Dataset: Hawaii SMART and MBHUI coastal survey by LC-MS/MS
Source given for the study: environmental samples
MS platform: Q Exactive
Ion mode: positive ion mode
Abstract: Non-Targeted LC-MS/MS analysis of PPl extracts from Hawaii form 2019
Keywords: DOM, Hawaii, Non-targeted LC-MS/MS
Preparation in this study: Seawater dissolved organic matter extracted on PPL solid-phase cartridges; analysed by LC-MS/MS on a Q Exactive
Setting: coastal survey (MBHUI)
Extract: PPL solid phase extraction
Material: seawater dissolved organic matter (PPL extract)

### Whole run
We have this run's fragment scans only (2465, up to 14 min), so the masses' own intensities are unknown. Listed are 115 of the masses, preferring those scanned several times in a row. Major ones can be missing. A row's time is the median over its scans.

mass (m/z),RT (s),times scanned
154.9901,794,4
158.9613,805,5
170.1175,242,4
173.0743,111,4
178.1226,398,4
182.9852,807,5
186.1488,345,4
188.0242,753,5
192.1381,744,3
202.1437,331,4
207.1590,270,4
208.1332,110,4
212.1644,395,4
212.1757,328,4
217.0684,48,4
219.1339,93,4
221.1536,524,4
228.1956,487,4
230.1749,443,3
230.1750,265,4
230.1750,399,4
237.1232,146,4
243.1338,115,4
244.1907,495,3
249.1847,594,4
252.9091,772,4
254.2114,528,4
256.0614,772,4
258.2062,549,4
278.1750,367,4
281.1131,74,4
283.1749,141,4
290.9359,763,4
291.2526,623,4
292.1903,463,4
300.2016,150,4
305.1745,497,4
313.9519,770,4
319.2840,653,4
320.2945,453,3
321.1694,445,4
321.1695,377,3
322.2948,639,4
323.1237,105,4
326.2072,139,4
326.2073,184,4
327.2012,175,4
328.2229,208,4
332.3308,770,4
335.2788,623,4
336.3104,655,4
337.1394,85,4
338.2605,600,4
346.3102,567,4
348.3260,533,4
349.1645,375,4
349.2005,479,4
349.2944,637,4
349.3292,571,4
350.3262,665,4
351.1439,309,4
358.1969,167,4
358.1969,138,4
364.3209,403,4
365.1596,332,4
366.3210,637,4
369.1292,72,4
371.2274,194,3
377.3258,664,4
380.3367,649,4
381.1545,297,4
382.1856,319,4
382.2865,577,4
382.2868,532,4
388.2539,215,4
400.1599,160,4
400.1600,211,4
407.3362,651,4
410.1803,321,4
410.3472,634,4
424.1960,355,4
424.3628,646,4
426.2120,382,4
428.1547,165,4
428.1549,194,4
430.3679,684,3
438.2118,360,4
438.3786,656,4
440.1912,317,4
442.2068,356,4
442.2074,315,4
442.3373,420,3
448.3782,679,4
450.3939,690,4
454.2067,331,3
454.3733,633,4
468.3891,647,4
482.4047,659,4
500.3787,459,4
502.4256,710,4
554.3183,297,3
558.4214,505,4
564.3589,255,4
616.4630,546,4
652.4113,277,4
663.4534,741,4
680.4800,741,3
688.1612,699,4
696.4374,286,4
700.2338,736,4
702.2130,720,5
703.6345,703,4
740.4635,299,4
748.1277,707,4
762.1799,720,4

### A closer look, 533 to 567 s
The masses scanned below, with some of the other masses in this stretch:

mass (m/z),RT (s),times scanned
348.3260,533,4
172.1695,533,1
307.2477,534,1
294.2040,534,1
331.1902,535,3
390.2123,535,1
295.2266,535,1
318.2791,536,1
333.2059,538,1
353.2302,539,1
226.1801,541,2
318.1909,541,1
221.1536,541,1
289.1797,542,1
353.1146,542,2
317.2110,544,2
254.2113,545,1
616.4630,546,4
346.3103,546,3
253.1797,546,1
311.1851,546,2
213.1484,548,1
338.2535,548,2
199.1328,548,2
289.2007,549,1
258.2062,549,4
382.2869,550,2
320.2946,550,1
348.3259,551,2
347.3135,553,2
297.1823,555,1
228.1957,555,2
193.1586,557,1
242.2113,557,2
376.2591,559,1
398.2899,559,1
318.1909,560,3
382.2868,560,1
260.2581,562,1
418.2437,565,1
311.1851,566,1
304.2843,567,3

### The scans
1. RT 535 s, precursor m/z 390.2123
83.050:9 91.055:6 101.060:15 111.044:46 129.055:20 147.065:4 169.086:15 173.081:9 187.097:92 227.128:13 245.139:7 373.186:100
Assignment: Composition C18H32NO8+; not identified further. Likely class: Carboxylic acids and derivatives.
Peak formulas, by exact mass: m/z 83.050 C5H7O+; m/z 91.055 C7H7+; m/z 101.060 C5H9O2+; m/z 111.044 C6H7O2+; m/z 129.055 C6H9O3+; m/z 147.065 C6H11O4+; m/z 169.086 C9H13O3+; m/z 173.081 C8H13O4+; m/z 187.097 C9H15O4+; m/z 227.128 C12H19O4+ loss of C6H13NO4; m/z 245.139 C12H21O5+ loss of C6H11NO3; m/z 373.186 C18H29O8+ loss of NH3

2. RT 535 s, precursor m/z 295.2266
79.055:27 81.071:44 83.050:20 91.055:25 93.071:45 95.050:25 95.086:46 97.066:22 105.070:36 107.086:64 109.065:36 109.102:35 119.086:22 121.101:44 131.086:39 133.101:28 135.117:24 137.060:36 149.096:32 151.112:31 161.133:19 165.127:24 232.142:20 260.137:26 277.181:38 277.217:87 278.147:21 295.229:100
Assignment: Composition C18H31O3+; not identified further.
Peak formulas, by exact mass: m/z 79.055 C6H7+; m/z 81.071 C6H9+; m/z 83.050 C5H7O+; m/z 91.055 C7H7+; m/z 93.071 C7H9+; m/z 95.050 C6H7O+; m/z 95.086 C7H11+; m/z 97.066 C6H9O+ loss of C12H22O2; m/z 105.070 C8H9+ loss of C10H22O3; m/z 107.086 C8H11+ loss of C10H20O3; m/z 109.065 C7H9O+ loss of C11H22O2; m/z 109.102 C8H13+ loss of C10H18O3; m/z 119.086 C9H11+ loss of C9H20O3; m/z 121.101 C9H13+ loss of C9H18O3; m/z 131.086 C10H11+; m/z 133.101 C10H13+ loss of C8H18O3; m/z 135.117 C10H15+ loss of C8H16O3; m/z 137.060 C8H9O2+ loss of C10H22O; m/z 149.096 C10H13O+ loss of C8H18O2; m/z 151.112 C10H15O+ loss of C8H16O2; m/z 161.133 C12H17+ loss of C6H14O3; m/z 165.127 C11H17O+ loss of C7H14O2; m/z 277.217 C18H29O2+ loss of H2O; m/z 295.229 C18H31O3+ (precursor)

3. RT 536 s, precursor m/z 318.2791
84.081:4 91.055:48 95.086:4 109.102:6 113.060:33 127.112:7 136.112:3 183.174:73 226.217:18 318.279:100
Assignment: Composition C21H36NO+; not identified further.
Peak formulas, by exact mass: m/z 84.081 C5H10N+; m/z 91.055 C7H7+; m/z 95.086 C7H11+; m/z 109.102 C8H13+; m/z 127.112 C8H15O+ loss of C13H21N; m/z 136.112 C9H14N+ loss of C12H22O; m/z 183.174 C12H23O+ loss of C9H13N; m/z 226.217 C14H28NO+ loss of C7H8; m/z 318.279 C21H36NO+ (precursor)

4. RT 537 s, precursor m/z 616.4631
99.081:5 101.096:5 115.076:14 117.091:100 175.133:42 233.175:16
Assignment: [M+NH4]+ of C30H62O11: PPG (10), CC(O)COC(C)COC(C)COC(C)COC(C)COC(C)COC(C)COC(C)COC(C)COC(C)CO, or an isomer much like it. Likely class: Organooxygen compounds.
Peak formulas, by exact mass: m/z 99.081 C6H11O+; m/z 101.096 C6H13O+; m/z 115.076 C6H11O2+; m/z 117.091 C6H13O2+; m/z 175.133 C9H19O3+; m/z 233.175 C12H25O4+
Ranked candidates for C30H62O11 [M+NH4]+: PPG (10), CC(O)COC(C)COC(C)COC(C)COC(C)COC(C)COC(C)COC(C)COC(C)COC(C)CO (0.48); CC(O)COC(C)COC(C)COC(C)COC(C)COCC(C)OCC(C)OCC(C)OCC(C)OCC(C)O (0.10); not listed (0.42)

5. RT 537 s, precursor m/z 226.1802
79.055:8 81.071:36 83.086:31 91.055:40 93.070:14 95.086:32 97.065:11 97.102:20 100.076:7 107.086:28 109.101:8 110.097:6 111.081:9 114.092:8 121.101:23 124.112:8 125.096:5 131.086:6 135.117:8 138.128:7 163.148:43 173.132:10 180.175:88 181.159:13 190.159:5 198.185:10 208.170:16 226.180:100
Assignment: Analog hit: Brassylic acid | O=C(O)CCCCCCCCCCCC(=O)O | [M+H-H2O]+ | delta -0.9840 | +HN -O. Ion formula C13H24NO2+. Likely change: O replaced by NH (such as acid to amide). The formula is firmer than the structure.
Peak formulas, by exact mass: m/z 79.055 C6H7+ loss of C7H17NO2; m/z 81.071 C6H9+ loss of C7H15NO2; m/z 83.086 C6H11+ loss of C7H13NO2; m/z 91.055 C7H7+; m/z 93.070 C7H9+ loss of C6H15NO2; m/z 95.086 C7H11+ loss of C6H13NO2; m/z 97.065 C6H9O+ loss of C7H15NO; m/z 97.102 C7H13+ loss of C6H11NO2; m/z 100.076 C5H10NO+ loss of C8H14O; m/z 107.086 C8H11+ loss of C5H13NO2; m/z 109.101 C8H13+ loss of C5H11NO2; m/z 110.097 C7H12N+ loss of C6H12O2; m/z 111.081 C7H11O+ loss of C6H13NO; m/z 114.092 C6H12NO+ loss of C7H12O; m/z 121.101 C9H13+ loss of C4H11NO2; m/z 124.112 C8H14N+ loss of C5H10O2; m/z 125.096 C8H13O+ loss of C5H11NO; m/z 131.086 C10H11+; m/z 135.117 C10H15+ loss of C3H9NO2; m/z 138.128 C9H16N+ loss of C4H8O2; m/z 163.148 C12H19+ loss of CH5NO2; m/z 173.132 C13H17+ loss of 2 H2O + NH3; m/z 180.175 C12H22N+ loss of CH2O2; m/z 181.159 C12H21O+ loss of CH3NO; m/z 190.159 C13H20N+ loss of 2 H2O; m/z 208.170 C13H22NO+ loss of H2O; m/z 226.180 C13H24NO2+ (precursor)

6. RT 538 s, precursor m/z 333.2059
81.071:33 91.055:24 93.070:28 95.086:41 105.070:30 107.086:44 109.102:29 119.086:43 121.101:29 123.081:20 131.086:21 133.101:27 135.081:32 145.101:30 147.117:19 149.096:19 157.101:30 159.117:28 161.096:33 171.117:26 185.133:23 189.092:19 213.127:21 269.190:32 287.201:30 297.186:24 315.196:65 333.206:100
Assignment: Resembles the [M+H-H2O]+ spectrum of 7-hydroxy-10-(hydroxymethyl)-4,8,11,15-tetramethylbicyclo[11.2.0]pentadeca-4,8,14-trien-6-one (CC1=CC(=O)C(O)C(C)=CC(CO)C(C)CC2C=C(C)C2CC1, m/z 301.2162); the precursor differs by +O2. That gives C20H29O4+. The scaffold is a hypothesis.
Peak formulas, by exact mass: m/z 81.071 C6H9+; m/z 93.070 C7H9+; m/z 95.086 C7H11+; m/z 105.070 C8H9+; m/z 107.086 C8H11+; m/z 109.102 C8H13+; m/z 119.086 C9H11+; m/z 121.101 C9H13+; m/z 131.086 C10H11+; m/z 133.101 C10H13+; m/z 135.081 C9H11O+ loss of C11H18O3; m/z 145.101 C11H13+ loss of C9H16O4; m/z 147.117 C11H15+ loss of C9H14O4; m/z 157.101 C12H13+ loss of C8H16O4; m/z 159.117 C12H15+ loss of C8H14O4; m/z 161.096 C11H13O+ loss of C9H16O3; m/z 171.117 C13H15+ loss of C7H14O4; m/z 185.133 C14H17+ loss of C6H12O4; m/z 189.092 C12H13O2+ loss of C8H16O2; m/z 213.127 C15H17O+ loss of C5H12O3; m/z 287.201 C19H27O2+ loss of CH2O2; m/z 297.186 C20H25O2+ loss of 2 H2O; m/z 315.196 C20H27O3+ loss of H2O; m/z 333.206 C20H29O4+ (precursor)

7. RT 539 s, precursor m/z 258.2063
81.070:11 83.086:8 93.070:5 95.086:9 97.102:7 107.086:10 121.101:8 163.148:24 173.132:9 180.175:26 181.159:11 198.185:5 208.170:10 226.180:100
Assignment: Composition C14H28NO3+; not identified further. Likely class: Fatty Acyls.
Peak formulas, by exact mass: m/z 81.070 C6H9+ loss of C8H19NO3; m/z 83.086 C6H11+ loss of C8H17NO3; m/z 93.070 C7H9+; m/z 95.086 C7H11+ loss of C7H17NO3; m/z 97.102 C7H13+ loss of C7H15NO3; m/z 107.086 C8H11+; m/z 121.101 C9H13+; m/z 163.148 C12H19+; m/z 173.132 C13H17+; m/z 180.175 C12H22N+ loss of C2H6O3; m/z 181.159 C12H21O+ loss of C2H7NO2; m/z 198.185 C12H24NO+ loss of C2H4O2; m/z 208.170 C13H22NO+; m/z 226.180 C13H24NO2+ loss of CH4O

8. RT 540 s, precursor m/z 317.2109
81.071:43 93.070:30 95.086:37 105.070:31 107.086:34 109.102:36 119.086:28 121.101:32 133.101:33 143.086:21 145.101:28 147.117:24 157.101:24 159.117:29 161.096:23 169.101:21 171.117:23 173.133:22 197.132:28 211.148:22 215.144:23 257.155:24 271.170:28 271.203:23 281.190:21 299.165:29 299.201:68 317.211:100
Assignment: Composition C20H29O3+; not identified further.
Peak formulas, by exact mass: m/z 81.071 C6H9+; m/z 93.070 C7H9+; m/z 95.086 C7H11+; m/z 105.070 C8H9+; m/z 107.086 C8H11+; m/z 109.102 C8H13+; m/z 119.086 C9H11+ loss of C11H18O3; m/z 121.101 C9H13+ loss of C11H16O3; m/z 133.101 C10H13+ loss of C10H16O3; m/z 143.086 C11H11+ loss of C9H18O3; m/z 145.101 C11H13+ loss of C9H16O3; m/z 147.117 C11H15+ loss of C9H14O3; m/z 157.101 C12H13+ loss of C8H16O3; m/z 159.117 C12H15+ loss of C8H14O3; m/z 161.096 C11H13O+ loss of C9H16O2; m/z 169.101 C13H13+ loss of C7H16O3; m/z 171.117 C13H15+ loss of C7H14O3; m/z 173.133 C13H17+ loss of C7H12O3; m/z 197.132 C15H17+ loss of C5H12O3; m/z 211.148 C16H19+ loss of C4H10O3; m/z 215.144 C15H19O+ loss of C5H10O2; m/z 257.155 C17H21O2+ loss of C3H8O; m/z 271.170 C18H23O2+ loss of C2H6O; m/z 281.190 C20H25O+ loss of 2 H2O; m/z 299.201 C20H27O2+ loss of H2O; m/z 317.211 C20H29O3+ (precursor)

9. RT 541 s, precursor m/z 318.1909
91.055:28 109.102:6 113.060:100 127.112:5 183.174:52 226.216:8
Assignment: Likely formula C15H24O6 ([M+NH4]+, ion C15H28NO6+).
Peak formulas, by exact mass: m/z 91.055 C7H7+; m/z 109.102 C8H13+; m/z 113.060 C6H9O2+; m/z 127.112 C8H15O+ loss of C7H13NO5; m/z 183.174 C12H23O+ loss of C3H5NO5

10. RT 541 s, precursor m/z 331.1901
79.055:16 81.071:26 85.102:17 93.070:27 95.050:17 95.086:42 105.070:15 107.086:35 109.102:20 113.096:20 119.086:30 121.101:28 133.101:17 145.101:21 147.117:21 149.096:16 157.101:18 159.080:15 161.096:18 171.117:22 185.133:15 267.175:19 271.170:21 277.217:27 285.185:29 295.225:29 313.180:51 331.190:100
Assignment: Composition C20H27O4+; not identified further.
Peak formulas, by exact mass: m/z 79.055 C6H7+; m/z 81.071 C6H9+; m/z 85.102 C6H13+; m/z 93.070 C7H9+; m/z 95.050 C6H7O+; m/z 95.086 C7H11+; m/z 105.070 C8H9+; m/z 107.086 C8H11+; m/z 109.102 C8H13+; m/z 113.096 C7H13O+; m/z 119.086 C9H11+; m/z 121.101 C9H13+; m/z 133.101 C10H13+ loss of C10H14O4; m/z 145.101 C11H13+ loss of C9H14O4; m/z 147.117 C11H15+ loss of C9H12O4; m/z 149.096 C10H13O+ loss of C10H14O3; m/z 157.101 C12H13+ loss of C8H14O4; m/z 159.080 C11H11O+ loss of C9H16O3; m/z 161.096 C11H13O+ loss of C9H14O3; m/z 171.117 C13H15+ loss of C7H12O4; m/z 185.133 C14H17+ loss of C6H10O4; m/z 267.175 C19H23O+ loss of CH2O2 + H2O; m/z 271.170 C18H23O2+ loss of C2H4O2; m/z 285.185 C19H25O2+ loss of CH2O2; m/z 313.180 C20H25O3+ loss of H2O; m/z 331.190 C20H27O4+ (precursor)

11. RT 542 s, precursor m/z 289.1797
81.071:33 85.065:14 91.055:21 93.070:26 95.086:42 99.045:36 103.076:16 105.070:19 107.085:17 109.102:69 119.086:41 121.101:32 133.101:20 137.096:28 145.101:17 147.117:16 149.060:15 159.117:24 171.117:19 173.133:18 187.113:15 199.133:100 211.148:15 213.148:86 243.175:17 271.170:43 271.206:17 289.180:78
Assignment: Composition C18H25O3+; not identified further.
Peak formulas, by exact mass: m/z 81.071 C6H9+; m/z 85.065 C5H9O+; m/z 91.055 C7H7+ loss of C11H18O3; m/z 93.070 C7H9+ loss of C11H16O3; m/z 95.086 C7H11+ loss of C11H14O3; m/z 99.045 C5H7O2+ loss of C13H18O; m/z 103.076 C5H11O2+ loss of C13H14O; m/z 105.070 C8H9+ loss of C10H16O3; m/z 107.085 C8H11+ loss of C10H14O3; m/z 109.102 C8H13+ loss of C10H12O3; m/z 119.086 C9H11+ loss of C9H14O3; m/z 121.101 C9H13+ loss of C9H12O3; m/z 133.101 C10H13+ loss of C8H12O3; m/z 137.096 C9H13O+ loss of C9H12O2; m/z 145.101 C11H13+ loss of C7H12O3; m/z 147.117 C11H15+ loss of C7H10O3; m/z 149.060 C9H9O2+ loss of C9H16O; m/z 159.117 C12H15+ loss of C6H10O3; m/z 171.117 C13H15+ loss of C5H10O3; m/z 173.133 C13H17+ loss of C5H8O3; m/z 187.113 C13H15O+ loss of C5H10O2; m/z 199.133 C11H19O3+ loss of C7H6; m/z 211.148 C16H19+ loss of C2H6O3; m/z 213.148 C12H21O3+ loss of C6H4; m/z 243.175 C17H23O+ loss of CH2O2; m/z 271.170 C18H23O2+ loss of H2O; m/z 289.180 C18H25O3+ (precursor)

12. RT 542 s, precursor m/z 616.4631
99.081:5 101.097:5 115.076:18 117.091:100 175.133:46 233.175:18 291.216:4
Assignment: [M+NH4]+ of C30H62O11: PPG (10), CC(O)COC(C)COC(C)COC(C)COC(C)COC(C)COC(C)COC(C)COC(C)COC(C)CO, or an isomer much like it. Likely class: Organooxygen compounds.
Peak formulas, by exact mass: m/z 99.081 C6H11O+; m/z 101.097 C6H13O+; m/z 115.076 C6H11O2+; m/z 117.091 C6H13O2+; m/z 175.133 C9H19O3+; m/z 233.175 C12H25O4+
Ranked candidates for C30H62O11 [M+NH4]+: PPG (10), CC(O)COC(C)COC(C)COC(C)COC(C)COC(C)COC(C)COC(C)COC(C)COC(C)CO (0.48); CC(O)COC(C)COC(C)COC(C)COC(C)COCC(C)OCC(C)OCC(C)OCC(C)OCC(C)O (0.10); not listed (0.42)

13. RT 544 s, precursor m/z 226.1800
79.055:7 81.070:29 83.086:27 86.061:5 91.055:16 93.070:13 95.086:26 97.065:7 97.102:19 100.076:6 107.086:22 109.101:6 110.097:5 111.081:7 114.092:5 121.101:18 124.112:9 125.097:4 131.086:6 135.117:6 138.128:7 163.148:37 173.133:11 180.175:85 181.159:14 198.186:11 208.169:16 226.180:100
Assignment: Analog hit: Brassylic acid | O=C(O)CCCCCCCCCCCC(=O)O | [M+H-H2O]+ | delta -0.9840 | +HN -O. That gives C13H24NO2+. Most simply O replaced by NH (such as acid to amide), position undetermined. The link is tentative.
Peak formulas, by exact mass: m/z 79.055 C6H7+ loss of C7H17NO2; m/z 81.070 C6H9+ loss of C7H15NO2; m/z 83.086 C6H11+ loss of C7H13NO2; m/z 91.055 C7H7+; m/z 93.070 C7H9+ loss of C6H15NO2; m/z 95.086 C7H11+ loss of C6H13NO2; m/z 97.065 C6H9O+ loss of C7H15NO; m/z 97.102 C7H13+ loss of C6H11NO2; m/z 100.076 C5H10NO+ loss of C8H14O; m/z 107.086 C8H11+ loss of C5H13NO2; m/z 109.101 C8H13+ loss of C5H11NO2; m/z 110.097 C7H12N+ loss of C6H12O2; m/z 111.081 C7H11O+ loss of C6H13NO; m/z 114.092 C6H12NO+ loss of C7H12O; m/z 121.101 C9H13+ loss of C4H11NO2; m/z 124.112 C8H14N+ loss of C5H10O2; m/z 125.097 C8H13O+ loss of C5H11NO; m/z 131.086 C10H11+; m/z 135.117 C10H15+ loss of C3H9NO2; m/z 138.128 C9H16N+ loss of C4H8O2; m/z 163.148 C12H19+ loss of CH5NO2; m/z 173.133 C13H17+ loss of 2 H2O + NH3; m/z 180.175 C12H22N+ loss of CH2O2; m/z 181.159 C12H21O+ loss of CH3NO; m/z 208.169 C13H22NO+ loss of H2O; m/z 226.180 C13H24NO2+ (precursor)

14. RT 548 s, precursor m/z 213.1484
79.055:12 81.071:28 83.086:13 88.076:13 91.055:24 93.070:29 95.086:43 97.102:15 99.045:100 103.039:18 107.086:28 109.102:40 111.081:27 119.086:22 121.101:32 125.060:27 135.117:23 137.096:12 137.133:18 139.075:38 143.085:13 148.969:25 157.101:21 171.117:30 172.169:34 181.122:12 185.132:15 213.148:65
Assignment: Likely formula C12H20O3 ([M+H]+, ion C12H21O3+).
Peak formulas, by exact mass: m/z 79.055 C6H7+ loss of C6H14O3; m/z 81.071 C6H9+ loss of C6H12O3; m/z 83.086 C6H11+ loss of C6H10O3; m/z 91.055 C7H7+; m/z 93.070 C7H9+ loss of C5H12O3; m/z 95.086 C7H11+ loss of C5H10O3; m/z 97.102 C7H13+ loss of C5H8O3; m/z 99.045 C5H7O2+ loss of C7H14O; m/z 103.039 C4H7O3+ loss of C8H14; m/z 107.086 C8H11+ loss of C4H10O3; m/z 109.102 C8H13+ loss of C4H8O3; m/z 111.081 C7H11O+ loss of C5H10O2; m/z 119.086 C9H11+; m/z 121.101 C9H13+ loss of C3H8O3; m/z 125.060 C7H9O2+ loss of C5H12O; m/z 135.117 C10H15+ loss of C2H6O3; m/z 137.096 C9H13O+ loss of C3H8O2; m/z 137.133 C10H17+ loss of C2H4O3; m/z 139.075 C8H11O2+ loss of C4H10O; m/z 143.085 C11H11+; m/z 181.122 C11H17O2+ loss of CH4O; m/z 213.148 C12H21O3+ (precursor)

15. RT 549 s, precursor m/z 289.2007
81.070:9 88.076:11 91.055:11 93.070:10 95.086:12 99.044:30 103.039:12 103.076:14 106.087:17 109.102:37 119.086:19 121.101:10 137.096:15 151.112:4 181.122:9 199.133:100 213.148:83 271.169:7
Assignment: Likely formula C15H28O5 ([M+H]+, ion C15H29O5+).
Peak formulas, by exact mass: m/z 81.070 C6H9+; m/z 91.055 C7H7+; m/z 93.070 C7H9+; m/z 95.086 C7H11+ loss of C8H18O5; m/z 99.044 C5H7O2+ loss of C10H22O3; m/z 103.039 C4H7O3+ loss of C11H22O2; m/z 103.076 C5H11O2+ loss of C10H18O3; m/z 109.102 C8H13+ loss of C7H16O5; m/z 119.086 C9H11+; m/z 121.101 C9H13+; m/z 137.096 C9H13O+; m/z 151.112 C10H15O+; m/z 199.133 C11H19O3+ loss of C4H10O2; m/z 213.148 C12H21O3+ loss of C3H8O2

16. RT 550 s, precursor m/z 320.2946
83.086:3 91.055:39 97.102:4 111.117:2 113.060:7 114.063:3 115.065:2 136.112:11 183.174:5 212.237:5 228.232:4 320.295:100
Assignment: Composition C21H38NO+; not identified further. Likely class: Benzene and substituted derivatives.
Peak formulas, by exact mass: m/z 83.086 C6H11+; m/z 91.055 C7H7+; m/z 97.102 C7H13+; m/z 111.117 C8H15+; m/z 136.112 C9H14N+ loss of C12H24O; m/z 183.174 C12H23O+ loss of C9H15N; m/z 212.237 C14H30N+ loss of C7H8O; m/z 228.232 C14H30NO+ loss of C7H8; m/z 320.295 C21H38NO+ (precursor)

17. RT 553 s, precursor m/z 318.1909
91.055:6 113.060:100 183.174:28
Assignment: Likely formula C15H24O6 ([M+NH4]+, ion C15H28NO6+).
Peak formulas, by exact mass: m/z 91.055 C7H7+; m/z 113.060 C6H9O2+; m/z 183.174 C12H23O+ loss of C3H5NO5

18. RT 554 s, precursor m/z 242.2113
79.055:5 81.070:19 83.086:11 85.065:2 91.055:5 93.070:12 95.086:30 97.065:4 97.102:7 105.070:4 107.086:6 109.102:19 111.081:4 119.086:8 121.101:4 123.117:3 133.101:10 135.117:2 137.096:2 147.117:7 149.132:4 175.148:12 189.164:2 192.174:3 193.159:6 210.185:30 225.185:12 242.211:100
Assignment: Composition C14H28NO2+; not identified further.
Peak formulas, by exact mass: m/z 79.055 C6H7+; m/z 81.070 C6H9+ loss of C8H19NO2; m/z 83.086 C6H11+ loss of C8H17NO2; m/z 85.065 C5H9O+ loss of C9H19NO; m/z 91.055 C7H7+; m/z 93.070 C7H9+; m/z 95.086 C7H11+ loss of C7H17NO2; m/z 97.065 C6H9O+ loss of C8H19NO; m/z 97.102 C7H13+ loss of C7H15NO2; m/z 105.070 C8H9+; m/z 107.086 C8H11+; m/z 109.102 C8H13+ loss of C6H15NO2; m/z 111.081 C7H11O+ loss of C7H17NO; m/z 119.086 C9H11+; m/z 121.101 C9H13+; m/z 123.117 C9H15+ loss of C5H13NO2; m/z 133.101 C10H13+; m/z 147.117 C11H15+; m/z 149.132 C11H17+; m/z 175.148 C13H19+; m/z 189.164 C14H21+ loss of 2 H2O + NH3; m/z 193.159 C13H21O+; m/z 210.185 C13H24NO+ loss of CH4O; m/z 225.185 C14H25O2+ loss of NH3; m/z 242.211 C14H28NO2+ (precursor)

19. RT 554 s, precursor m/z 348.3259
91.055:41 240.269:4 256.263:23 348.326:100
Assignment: Composition C23H42NO+; not identified further. Likely class: Benzene and substituted derivatives.
Peak formulas, by exact mass: m/z 91.055 C7H7+; m/z 240.269 C16H34N+ loss of C7H8O; m/z 256.263 C16H34NO+ loss of C7H8; m/z 348.326 C23H42NO+ (precursor)

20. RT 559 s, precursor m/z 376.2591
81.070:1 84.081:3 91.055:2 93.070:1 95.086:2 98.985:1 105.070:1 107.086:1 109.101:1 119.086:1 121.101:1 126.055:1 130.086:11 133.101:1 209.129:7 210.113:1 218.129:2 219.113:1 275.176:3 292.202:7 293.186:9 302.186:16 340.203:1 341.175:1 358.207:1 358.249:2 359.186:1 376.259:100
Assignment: Likely formula C21H33N3O3 ([M+H]+, ion C21H34N3O3+).
Peak formulas, by exact mass: m/z 81.070 C6H9+; m/z 84.081 C5H10N+; m/z 91.055 C7H7+; m/z 93.070 C7H9+; m/z 95.086 C7H11+; m/z 105.070 C8H9+; m/z 107.086 C8H11+; m/z 109.101 C8H13+; m/z 119.086 C9H11+; m/z 121.101 C9H13+; m/z 126.055 C6H8NO2+; m/z 130.086 C6H12NO2+; m/z 133.101 C10H13+; m/z 209.129 C11H17N2O2+ loss of C10H17NO; m/z 210.113 C11H16NO3+ loss of C10H18N2; m/z 218.129 C12H16N3O+ loss of C9H18O2; m/z 219.113 C12H15N2O2+ loss of C9H19NO; m/z 275.176 C16H23N2O2+ loss of C5H11NO; m/z 292.202 C16H26N3O2+ loss of C5H8O; m/z 293.186 C16H25N2O3+ loss of C5H9N; m/z 302.186 C17H24N3O2+ loss of C4H10O; m/z 358.249 C21H32N3O2+ loss of H2O; m/z 376.259 C21H34N3O3+ (precursor)
Ranked candidates for C21H33N3O3 [M+H]+: CC(C)(C)C(=O)Nc1cc(NC(=O)C(C)(C)C)cc(NC(=O)C(C)(C)C)c1 (0.37); 16-[(aminocarbonyl)hydrazono]stachan-18-oic acid, CC12CCC3C(CCC4C(C)(C(=O)O)CCCC34C)(CC1=NNC(N)=O)C2 (0.04); not listed (0.59)

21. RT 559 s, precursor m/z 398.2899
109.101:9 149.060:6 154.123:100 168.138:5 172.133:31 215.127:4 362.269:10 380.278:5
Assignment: Likely formula C22H39NO5 ([M+H]+, ion C22H40NO5+). Likely class: Fatty Acyls.
Peak formulas, by exact mass: m/z 109.101 C8H13+; m/z 149.060 C9H9O2+; m/z 154.123 C9H16NO+; m/z 168.138 C10H18NO+; m/z 172.133 C9H18NO2+; m/z 215.127 C11H19O4+ loss of C11H21NO; m/z 362.269 C22H36NO3+ loss of 2 H2O
Ranked candidates for C22H39NO5 [M+H]+: O=C(O)CCCCCCCCCCCC(=O)NCC1(CC(=O)O)CCCCC1 (in silico) (0.10); not listed (0.90)

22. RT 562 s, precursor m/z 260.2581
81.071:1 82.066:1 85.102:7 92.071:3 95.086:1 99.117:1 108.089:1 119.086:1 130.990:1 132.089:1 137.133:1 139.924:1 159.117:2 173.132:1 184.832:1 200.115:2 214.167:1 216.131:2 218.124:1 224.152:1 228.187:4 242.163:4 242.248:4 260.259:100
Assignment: Likely formula C15H33NO2 ([M+H]+, ion C15H34NO2+).

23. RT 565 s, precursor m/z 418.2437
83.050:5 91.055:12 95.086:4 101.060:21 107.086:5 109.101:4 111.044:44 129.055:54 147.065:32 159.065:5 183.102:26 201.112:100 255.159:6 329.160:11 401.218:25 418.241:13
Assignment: Composition C20H36NO8+; not identified further.
Peak formulas, by exact mass: m/z 83.050 C5H7O+; m/z 91.055 C7H7+; m/z 95.086 C7H11+; m/z 101.060 C5H9O2+; m/z 107.086 C8H11+; m/z 109.101 C8H13+; m/z 111.044 C6H7O2+; m/z 129.055 C6H9O3+; m/z 147.065 C6H11O4+; m/z 159.065 C7H11O4+; m/z 183.102 C10H15O3+; m/z 201.112 C10H17O4+; m/z 255.159 C14H23O4+ loss of C6H13NO4; m/z 329.160 C16H25O7+ loss of C4H11NO; m/z 401.218 C20H33O8+ loss of NH3; m/z 418.241 C20H36NO8+ (precursor)

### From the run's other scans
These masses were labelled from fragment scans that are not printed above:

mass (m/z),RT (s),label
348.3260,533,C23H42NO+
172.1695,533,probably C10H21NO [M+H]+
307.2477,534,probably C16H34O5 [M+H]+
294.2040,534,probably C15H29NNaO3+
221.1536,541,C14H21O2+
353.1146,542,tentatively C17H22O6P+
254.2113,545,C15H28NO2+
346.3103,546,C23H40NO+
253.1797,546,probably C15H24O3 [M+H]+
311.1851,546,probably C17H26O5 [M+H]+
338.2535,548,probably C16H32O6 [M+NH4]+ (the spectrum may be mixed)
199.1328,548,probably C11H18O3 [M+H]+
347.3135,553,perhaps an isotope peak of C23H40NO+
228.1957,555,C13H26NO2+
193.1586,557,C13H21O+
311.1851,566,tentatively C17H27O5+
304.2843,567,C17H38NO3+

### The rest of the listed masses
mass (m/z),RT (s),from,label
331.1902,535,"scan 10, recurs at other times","C20H27O4+ (perhaps background, or a peak's tail)"
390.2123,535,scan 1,C18H32NO8+
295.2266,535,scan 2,C18H31O3+
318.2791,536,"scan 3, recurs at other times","C21H36NO+ (perhaps background, or a peak's tail)"
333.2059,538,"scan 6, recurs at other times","C20H29O4+ (perhaps background, or a peak's tail)"
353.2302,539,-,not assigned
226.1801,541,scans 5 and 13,C13H24NO2+
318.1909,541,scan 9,probably C15H24O6 [M+NH4]+
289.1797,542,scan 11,C18H25O3+
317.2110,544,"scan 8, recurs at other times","C20H29O3+ (perhaps background, or a peak's tail)"
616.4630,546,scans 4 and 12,"PPG (10) or an isomer, C30H62O11 [M+NH4]+, usually a lab contaminant"
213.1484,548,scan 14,probably C12H20O3 [M+H]+
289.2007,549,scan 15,probably C15H28O5 [M+H]+
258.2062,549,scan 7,C14H28NO3+
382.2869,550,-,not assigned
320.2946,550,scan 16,C21H38NO+
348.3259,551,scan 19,C23H42NO+
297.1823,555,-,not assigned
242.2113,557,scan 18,C14H28NO2+
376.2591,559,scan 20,probably C21H33N3O3 [M+H]+
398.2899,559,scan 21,probably C22H39NO5 [M+H]+
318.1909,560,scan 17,probably C15H24O6 [M+NH4]+
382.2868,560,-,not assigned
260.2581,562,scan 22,probably C15H33NO2 [M+H]+
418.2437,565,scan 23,C20H36NO8+